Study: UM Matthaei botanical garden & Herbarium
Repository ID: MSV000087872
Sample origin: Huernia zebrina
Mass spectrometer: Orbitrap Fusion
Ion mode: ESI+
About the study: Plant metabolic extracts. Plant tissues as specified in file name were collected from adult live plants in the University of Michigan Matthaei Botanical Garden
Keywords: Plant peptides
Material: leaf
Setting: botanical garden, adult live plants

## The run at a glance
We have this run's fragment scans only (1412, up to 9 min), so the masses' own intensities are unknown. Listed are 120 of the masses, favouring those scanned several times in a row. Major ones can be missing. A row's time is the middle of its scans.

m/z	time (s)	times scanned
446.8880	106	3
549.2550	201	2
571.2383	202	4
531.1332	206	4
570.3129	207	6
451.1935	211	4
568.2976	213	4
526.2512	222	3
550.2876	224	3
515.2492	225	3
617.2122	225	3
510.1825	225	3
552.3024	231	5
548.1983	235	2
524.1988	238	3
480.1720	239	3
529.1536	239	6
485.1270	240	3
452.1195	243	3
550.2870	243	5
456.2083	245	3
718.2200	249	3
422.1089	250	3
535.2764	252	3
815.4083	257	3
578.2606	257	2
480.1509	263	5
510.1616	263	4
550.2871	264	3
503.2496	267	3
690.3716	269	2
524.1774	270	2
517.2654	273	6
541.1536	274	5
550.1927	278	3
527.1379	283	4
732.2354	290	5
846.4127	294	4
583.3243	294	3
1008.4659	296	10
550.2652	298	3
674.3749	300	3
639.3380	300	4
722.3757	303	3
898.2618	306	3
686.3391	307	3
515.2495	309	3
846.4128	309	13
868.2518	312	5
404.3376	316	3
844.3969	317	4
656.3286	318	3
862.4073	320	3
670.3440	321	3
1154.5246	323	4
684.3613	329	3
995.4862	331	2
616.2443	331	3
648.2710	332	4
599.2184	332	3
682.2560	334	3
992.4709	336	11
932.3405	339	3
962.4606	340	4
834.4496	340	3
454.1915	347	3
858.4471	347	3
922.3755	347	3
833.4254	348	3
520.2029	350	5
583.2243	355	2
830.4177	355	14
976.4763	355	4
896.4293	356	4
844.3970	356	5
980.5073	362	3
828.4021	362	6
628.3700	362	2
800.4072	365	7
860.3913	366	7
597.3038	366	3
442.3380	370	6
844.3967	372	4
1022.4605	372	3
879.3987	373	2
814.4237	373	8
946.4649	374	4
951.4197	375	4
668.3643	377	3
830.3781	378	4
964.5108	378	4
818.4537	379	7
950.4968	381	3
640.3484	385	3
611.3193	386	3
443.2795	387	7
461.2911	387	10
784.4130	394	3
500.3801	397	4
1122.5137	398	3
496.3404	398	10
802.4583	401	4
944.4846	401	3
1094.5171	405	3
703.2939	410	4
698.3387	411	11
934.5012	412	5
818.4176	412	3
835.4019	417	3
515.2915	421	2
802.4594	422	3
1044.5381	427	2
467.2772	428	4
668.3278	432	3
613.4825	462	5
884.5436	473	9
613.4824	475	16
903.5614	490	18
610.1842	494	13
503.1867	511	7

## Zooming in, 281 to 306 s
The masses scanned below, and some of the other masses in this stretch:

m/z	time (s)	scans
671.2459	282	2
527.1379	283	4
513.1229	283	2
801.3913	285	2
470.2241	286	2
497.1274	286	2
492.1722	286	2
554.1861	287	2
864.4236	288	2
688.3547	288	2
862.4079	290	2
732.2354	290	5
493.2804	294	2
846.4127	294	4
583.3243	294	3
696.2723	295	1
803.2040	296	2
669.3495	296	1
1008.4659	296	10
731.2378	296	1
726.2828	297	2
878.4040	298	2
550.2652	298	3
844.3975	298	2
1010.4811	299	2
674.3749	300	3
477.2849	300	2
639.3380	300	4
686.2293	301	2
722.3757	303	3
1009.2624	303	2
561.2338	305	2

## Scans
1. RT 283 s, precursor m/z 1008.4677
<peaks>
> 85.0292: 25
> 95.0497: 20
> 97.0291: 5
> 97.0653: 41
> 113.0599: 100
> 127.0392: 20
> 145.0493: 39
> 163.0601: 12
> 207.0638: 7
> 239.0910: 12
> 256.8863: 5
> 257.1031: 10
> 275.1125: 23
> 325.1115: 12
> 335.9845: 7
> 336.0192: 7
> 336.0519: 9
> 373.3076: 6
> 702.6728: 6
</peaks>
Likely formula C46H70O23 ([M+NH4]+, ion C46H74NO23+). Estimated probability 0.85.
Peak formulas, by exact mass: 85.0292 = C4H5O2+; 95.0497 = C6H7O+; 97.0291 = C5H5O2+; 97.0653 = C6H9O+; 113.0599 = C6H9O2+; 163.0601 = C6H11O5+; 239.0910 = C12H15O5+; 257.1031 = C12H17O6+; 275.1125 = C12H19O7+; 325.1115 = C22H15NO2+•; 335.9845 = C9H6NO13+; 336.0192 = C10H10NO12+; 336.0519 = C18H10NO6+

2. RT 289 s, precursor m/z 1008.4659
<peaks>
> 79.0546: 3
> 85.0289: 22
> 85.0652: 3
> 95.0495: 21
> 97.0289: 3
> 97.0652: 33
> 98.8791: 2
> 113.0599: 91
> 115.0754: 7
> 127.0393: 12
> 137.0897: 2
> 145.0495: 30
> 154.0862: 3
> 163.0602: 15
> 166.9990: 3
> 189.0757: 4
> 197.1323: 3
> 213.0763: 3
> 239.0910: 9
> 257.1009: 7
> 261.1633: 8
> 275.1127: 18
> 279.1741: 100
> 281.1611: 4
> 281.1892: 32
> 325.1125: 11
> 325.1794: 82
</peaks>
Likely formula C46H70O23 ([M+NH4]+, ion C46H74NO23+). Estimated probability 0.85.
Peak formulas, by exact mass: 85.0289 = C4H5O2+; 95.0495 = C6H7O+; 97.0652 = C6H9O+; 113.0599 = C6H9O2+; 115.0754 = C6H11O2+; 163.0602 = C6H11O5+; 239.0910 = C12H15O5+; 257.1009 = C12H17O6+; 261.1633 = C20H21+; 275.1127 = C12H19O7+; 279.1741 = C20H23O+; 281.1611 = C12H25O7+; 281.1892 = C20H25O+; 325.1125 = C12H21O10+; 325.1794 = C21H25O3+

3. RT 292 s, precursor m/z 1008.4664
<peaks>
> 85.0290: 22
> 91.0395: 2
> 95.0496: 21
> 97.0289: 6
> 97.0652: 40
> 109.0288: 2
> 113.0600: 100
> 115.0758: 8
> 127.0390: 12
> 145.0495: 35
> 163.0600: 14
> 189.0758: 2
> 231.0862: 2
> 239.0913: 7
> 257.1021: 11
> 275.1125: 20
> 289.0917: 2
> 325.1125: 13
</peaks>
Likely formula C46H70O23 ([M+NH4]+, ion C46H74NO23+). Estimated probability 0.86.
Peak formulas, by exact mass: 85.0290 = C4H5O2+; 95.0496 = C6H7O+; 97.0289 = C5H5O2+; 97.0652 = C6H9O+; 113.0600 = C6H9O2+; 115.0758 = C6H11O2+; 163.0600 = C6H11O5+; 239.0913 = C12H15O5+; 257.1021 = C12H17O6+; 275.1125 = C12H19O7+; 325.1125 = C12H21O10+

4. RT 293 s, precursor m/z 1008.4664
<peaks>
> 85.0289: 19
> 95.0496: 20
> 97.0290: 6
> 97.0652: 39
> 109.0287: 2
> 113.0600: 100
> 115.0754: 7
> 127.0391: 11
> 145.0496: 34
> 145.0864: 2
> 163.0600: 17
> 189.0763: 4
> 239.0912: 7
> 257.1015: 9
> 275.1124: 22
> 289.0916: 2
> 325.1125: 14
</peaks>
Likely formula C46H70O23 ([M+NH4]+, ion C46H74NO23+). Estimated probability 0.86.
Peak formulas, by exact mass: 85.0289 = C4H5O2+; 95.0496 = C6H7O+; 97.0290 = C5H5O2+; 97.0652 = C6H9O+; 113.0600 = C6H9O2+; 115.0754 = C6H11O2+; 163.0600 = C6H11O5+; 189.0763 = C8H13O5+; 239.0912 = C12H15O5+; 257.1015 = C12H17O6+; 275.1124 = C12H19O7+; 325.1125 = C12H21O10+

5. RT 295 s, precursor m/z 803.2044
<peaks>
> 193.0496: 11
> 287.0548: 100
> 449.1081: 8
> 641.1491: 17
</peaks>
Likely formula C37H39O20 ([M]+, ion C37H39O20+). Estimated probability 0.71. Likely class: Flavonoids.
Possible structures for C37H39O20 [M]+ (probability): COc1cc(C=CC(=O)OCC2OC(Oc3cc4c(OC5OC(CO)C(O)C(O)C5O)cc(O)cc4[o+]c3-c3ccc(O)c(O)c3)C(O)C(O)C2O)cc(O)c1O (in silico) (0.06); COc1cc(C=CC(=O)OCC2OC(Oc3cc(O)cc4[o+]c(-c5ccc(O)c(O)c5)c(OC5OC(CO)C(O)C(O)C5O)cc34)C(O)C(O)C2O)cc(O)c1O (in silico) (0.04); something else (0.90)
Peak formulas, by exact mass: 193.0496 = C10H9O4+; 287.0548 = C15H11O6+; 449.1081 = C21H21O11+; 641.1491 = C31H29O15+

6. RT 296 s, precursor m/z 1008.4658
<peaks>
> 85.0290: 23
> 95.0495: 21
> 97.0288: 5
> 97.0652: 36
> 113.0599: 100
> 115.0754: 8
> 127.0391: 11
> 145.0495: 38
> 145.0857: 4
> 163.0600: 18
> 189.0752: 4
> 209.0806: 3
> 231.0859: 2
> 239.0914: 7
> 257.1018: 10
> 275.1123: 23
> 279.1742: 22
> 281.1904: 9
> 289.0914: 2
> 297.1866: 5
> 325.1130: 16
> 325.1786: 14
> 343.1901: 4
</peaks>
Likely formula C46H70O23 ([M+NH4]+, ion C46H74NO23+). Estimated probability 0.87.
Peak formulas, by exact mass: 85.0290 = C4H5O2+; 95.0495 = C6H7O+; 97.0288 = C5H5O2+; 97.0652 = C6H9O+; 113.0599 = C6H9O2+; 115.0754 = C6H11O2+; 163.0600 = C6H11O5+; 189.0752 = C8H13O5+; 239.0914 = C12H15O5+; 257.1018 = C12H17O6+; 275.1123 = C12H19O7+; 279.1742 = C20H23O+; 281.1904 = C20H25O+; 297.1866 = C20H25O2+; 325.1130 = C12H21O10+; 325.1786 = C21H25O3+; 343.1901 = C21H27O4+

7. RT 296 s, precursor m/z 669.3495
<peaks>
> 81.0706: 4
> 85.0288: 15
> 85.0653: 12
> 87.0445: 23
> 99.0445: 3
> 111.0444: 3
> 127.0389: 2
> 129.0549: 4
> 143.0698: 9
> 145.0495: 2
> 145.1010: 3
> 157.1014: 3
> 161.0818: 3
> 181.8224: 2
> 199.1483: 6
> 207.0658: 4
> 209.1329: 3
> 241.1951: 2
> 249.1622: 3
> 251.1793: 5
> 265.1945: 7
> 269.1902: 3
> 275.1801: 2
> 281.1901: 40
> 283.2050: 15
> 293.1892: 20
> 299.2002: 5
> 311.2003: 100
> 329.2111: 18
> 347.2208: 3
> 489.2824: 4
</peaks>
Likely formula C34H52O13 ([M+H]+, ion C34H53O13+). Estimated probability 0.72.
Peak formulas, by exact mass: 81.0706 = C6H9+; 85.0288 = C4H5O2+; 85.0653 = C5H9O+; 87.0445 = C4H7O2+; 143.0698 = C7H11O3+; 199.1483 = C15H19+; 251.1793 = C19H23+; 265.1945 = C20H25+; 281.1901 = C20H25O+; 283.2050 = C20H27O+; 293.1892 = C21H25O+; 299.2002 = C20H27O2+; 311.2003 = C21H27O2+; 329.2111 = C21H29O3+

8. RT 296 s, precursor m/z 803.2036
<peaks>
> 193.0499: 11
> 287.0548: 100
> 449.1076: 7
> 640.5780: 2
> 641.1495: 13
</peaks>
Likely formula C37H39O20 ([M]+, ion C37H39O20+). Estimated probability 0.71.
Possible structures for C37H39O20 [M]+ (probability): COc1cc(C=CC(=O)OCC2OC(Oc3cc4c(OC5OC(CO)C(O)C(O)C5O)cc(O)cc4[o+]c3-c3ccc(O)c(O)c3)C(O)C(O)C2O)cc(O)c1O (in silico) (0.06); COc1cc(C=CC(=O)OCC2OC(Oc3cc(O)cc4[o+]c(-c5ccc(O)c(O)c5)c(OC5OC(CO)C(O)C(O)C5O)cc34)C(O)C(O)C2O)cc(O)c1O (in silico) (0.04); something else (0.90)
Peak formulas, by exact mass: 193.0499 = C10H9O4+; 287.0548 = C15H11O6+; 449.1076 = C21H21O11+; 641.1495 = C31H29O15+

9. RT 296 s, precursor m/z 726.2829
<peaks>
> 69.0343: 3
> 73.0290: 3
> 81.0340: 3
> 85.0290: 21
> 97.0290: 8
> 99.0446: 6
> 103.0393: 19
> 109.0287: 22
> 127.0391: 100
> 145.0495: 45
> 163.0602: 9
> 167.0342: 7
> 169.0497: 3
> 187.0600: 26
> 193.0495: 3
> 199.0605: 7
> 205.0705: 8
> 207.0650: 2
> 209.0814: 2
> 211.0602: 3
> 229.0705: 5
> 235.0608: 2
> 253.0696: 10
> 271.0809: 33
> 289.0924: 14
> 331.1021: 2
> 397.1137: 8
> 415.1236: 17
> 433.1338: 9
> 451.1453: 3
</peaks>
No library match. Tentative formulas, best first: C30H48NO19+ 0.71. The first would be C30H44O19 as [M+NH4]+. If C30H48NO19+: assigned ions: 433.1338 C18H25O12+, 415.1236 C18H23O11+, 397.1137 C18H21O10+, 289.0924 C12H17O8+, 271.0809 C12H15O7+, 253.0696 C12H13O6+, 229.0705 C10H13O6+, 205.0705 C8H13O6+, 199.0605 C9H11O5+, 187.0600 C8H11O5+, 167.0342 C8H7O4+, 163.0602 C6H11O5+, 109.0287 C6H5O2+, 103.0393 C4H7O3+, 99.0446 C5H7O2+, 97.0290 C5H5O2+, 85.0290 C4H5O2+.

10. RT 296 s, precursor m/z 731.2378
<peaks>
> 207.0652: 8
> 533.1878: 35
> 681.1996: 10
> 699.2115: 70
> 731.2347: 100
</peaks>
Tentative composition C36H41O16+. What was isolated is the M+2 isotope of that ion.

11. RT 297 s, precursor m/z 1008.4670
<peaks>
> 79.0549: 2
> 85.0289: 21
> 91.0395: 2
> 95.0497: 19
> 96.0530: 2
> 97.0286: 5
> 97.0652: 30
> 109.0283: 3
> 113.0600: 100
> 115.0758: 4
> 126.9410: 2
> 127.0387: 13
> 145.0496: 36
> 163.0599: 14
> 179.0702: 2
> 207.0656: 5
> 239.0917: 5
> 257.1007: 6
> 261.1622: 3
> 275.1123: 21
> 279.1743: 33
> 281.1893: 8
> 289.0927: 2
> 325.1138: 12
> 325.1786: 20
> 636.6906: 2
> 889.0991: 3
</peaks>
Likely formula C46H70O23 ([M+NH4]+, ion C46H74NO23+). Estimated probability 0.87.
Peak formulas, by exact mass: 85.0289 = C4H5O2+; 95.0497 = C6H7O+; 97.0286 = C5H5O2+; 97.0652 = C6H9O+; 113.0600 = C6H9O2+; 115.0758 = C6H11O2+; 163.0599 = C6H11O5+; 207.0656 = C11H11O4+; 239.0917 = C12H15O5+; 275.1123 = C12H19O7+; 279.1743 = C20H23O+; 281.1893 = C20H25O+; 325.1138 = C12H21O10+; 325.1786 = C21H25O3+

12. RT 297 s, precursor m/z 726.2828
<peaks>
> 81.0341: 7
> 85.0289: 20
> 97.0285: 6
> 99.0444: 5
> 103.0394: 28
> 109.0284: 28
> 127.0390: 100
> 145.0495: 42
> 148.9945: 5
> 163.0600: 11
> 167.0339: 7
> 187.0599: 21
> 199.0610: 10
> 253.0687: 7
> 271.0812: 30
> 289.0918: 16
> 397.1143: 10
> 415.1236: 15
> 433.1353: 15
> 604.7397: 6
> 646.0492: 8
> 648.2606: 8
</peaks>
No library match. Tentative formulas, best first: C30H48NO19+ 0.75. The first would be C30H44O19 as [M+NH4]+. If C30H48NO19+: assigned ions: 433.1353 C18H25O12+, 415.1236 C18H23O11+, 397.1143 C18H21O10+, 289.0918 C12H17O8+, 271.0812 C12H15O7+, 199.0610 C9H11O5+, 187.0599 C8H11O5+, 167.0339 C8H7O4+, 163.0600 C6H11O5+, 109.0284 C6H5O2+, 103.0394 C4H7O3+, 99.0444 C5H7O2+, 97.0285 C5H5O2+, 85.0289 C4H5O2+, 81.0341 C5H5O+.

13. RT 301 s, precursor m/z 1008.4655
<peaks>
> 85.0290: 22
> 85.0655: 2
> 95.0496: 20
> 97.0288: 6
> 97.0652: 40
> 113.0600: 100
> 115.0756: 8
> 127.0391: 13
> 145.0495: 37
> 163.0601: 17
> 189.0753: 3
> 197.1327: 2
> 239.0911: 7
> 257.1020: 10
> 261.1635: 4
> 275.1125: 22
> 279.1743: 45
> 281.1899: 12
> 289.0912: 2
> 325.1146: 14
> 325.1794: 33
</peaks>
Likely formula C46H70O23 ([M+NH4]+, ion C46H74NO23+). Estimated probability 0.87.
Peak formulas, by exact mass: 85.0290 = C4H5O2+; 95.0496 = C6H7O+; 97.0288 = C5H5O2+; 97.0652 = C6H9O+; 113.0600 = C6H9O2+; 115.0756 = C6H11O2+; 163.0601 = C6H11O5+; 239.0911 = C12H15O5+; 257.1020 = C12H17O6+; 275.1125 = C12H19O7+; 279.1743 = C20H23O+; 281.1899 = C20H25O+; 325.1146 = C12H21O10+; 325.1794 = C21H25O3+

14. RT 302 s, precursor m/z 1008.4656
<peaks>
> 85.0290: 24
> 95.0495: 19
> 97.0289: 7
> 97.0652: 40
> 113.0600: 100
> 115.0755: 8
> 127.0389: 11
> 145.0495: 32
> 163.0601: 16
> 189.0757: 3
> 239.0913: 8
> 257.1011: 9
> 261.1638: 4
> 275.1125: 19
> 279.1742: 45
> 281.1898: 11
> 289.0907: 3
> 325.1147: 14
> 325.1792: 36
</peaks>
Likely formula C46H70O23 ([M+NH4]+, ion C46H74NO23+). Estimated probability 0.87.
Peak formulas, by exact mass: 85.0290 = C4H5O2+; 95.0495 = C6H7O+; 97.0289 = C5H5O2+; 97.0652 = C6H9O+; 113.0600 = C6H9O2+; 115.0755 = C6H11O2+; 163.0601 = C6H11O5+; 239.0913 = C12H15O5+; 257.1011 = C12H17O6+; 261.1638 = C20H21+; 275.1125 = C12H19O7+; 279.1742 = C20H23O+; 281.1898 = C20H25O+; 325.1147 = C12H21O10+; 325.1792 = C21H25O3+

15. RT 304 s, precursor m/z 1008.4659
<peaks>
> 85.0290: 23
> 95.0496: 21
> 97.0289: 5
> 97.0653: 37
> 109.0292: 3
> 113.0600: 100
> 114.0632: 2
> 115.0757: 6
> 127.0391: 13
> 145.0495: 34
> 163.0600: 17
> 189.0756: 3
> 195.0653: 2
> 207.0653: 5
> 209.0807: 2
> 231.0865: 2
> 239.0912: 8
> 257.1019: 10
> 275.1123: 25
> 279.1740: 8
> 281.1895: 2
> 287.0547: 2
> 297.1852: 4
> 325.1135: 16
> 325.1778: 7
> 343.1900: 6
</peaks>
Likely formula C46H70O23 ([M+NH4]+, ion C46H74NO23+). Estimated probability 0.87.
Peak formulas, by exact mass: 85.0290 = C4H5O2+; 95.0496 = C6H7O+; 97.0289 = C5H5O2+; 97.0653 = C6H9O+; 113.0600 = C6H9O2+; 115.0757 = C6H11O2+; 163.0600 = C6H11O5+; 207.0653 = C11H11O4+; 239.0912 = C12H15O5+; 257.1019 = C12H17O6+; 275.1123 = C12H19O7+; 279.1740 = C20H23O+; 325.1135 = C12H21O10+; 343.1900 = C21H27O4+

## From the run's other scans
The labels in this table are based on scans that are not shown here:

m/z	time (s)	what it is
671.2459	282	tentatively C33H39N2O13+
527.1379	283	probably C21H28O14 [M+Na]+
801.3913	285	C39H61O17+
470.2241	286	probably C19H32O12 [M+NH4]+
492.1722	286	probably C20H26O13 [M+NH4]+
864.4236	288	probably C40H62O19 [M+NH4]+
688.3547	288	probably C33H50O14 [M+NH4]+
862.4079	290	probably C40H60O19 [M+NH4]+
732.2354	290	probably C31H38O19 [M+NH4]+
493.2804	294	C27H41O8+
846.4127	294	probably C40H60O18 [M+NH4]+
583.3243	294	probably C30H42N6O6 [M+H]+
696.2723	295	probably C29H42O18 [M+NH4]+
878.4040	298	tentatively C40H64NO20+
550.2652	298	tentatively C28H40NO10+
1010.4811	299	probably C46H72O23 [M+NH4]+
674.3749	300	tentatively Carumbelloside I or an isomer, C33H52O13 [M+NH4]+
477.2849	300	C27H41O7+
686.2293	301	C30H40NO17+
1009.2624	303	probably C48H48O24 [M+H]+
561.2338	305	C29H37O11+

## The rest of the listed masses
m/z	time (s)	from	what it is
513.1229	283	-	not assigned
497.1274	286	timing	probably [M+Na]+ of the molecule that gives 492.1722 (C20H26O13)
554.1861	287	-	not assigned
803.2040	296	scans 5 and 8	probably C37H39O20 [M]+
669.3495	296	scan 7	probably C34H52O13 [M+H]+
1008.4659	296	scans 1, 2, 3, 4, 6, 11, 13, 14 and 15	probably C46H70O23 [M+NH4]+
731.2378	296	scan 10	perhaps an isotope peak of C36H41O16+
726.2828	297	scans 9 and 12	not assigned
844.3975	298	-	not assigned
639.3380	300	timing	probably [M+H-H2O]+ of the molecule that gives 674.3749 (tentatively Carumbelloside I or an isomer)
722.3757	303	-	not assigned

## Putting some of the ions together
- At 286 s, 2 masses probably come from one molecule, C20H26O13: 492.1722 [M+NH4]+ and 497.1274 [M+Na]+.
- At 300 s, 2 masses probably come from one molecule, tentatively Carumbelloside I or an isomer (C33H52O13): 674.3749 [M+NH4]+ and 639.3380 [M+H-H2O]+.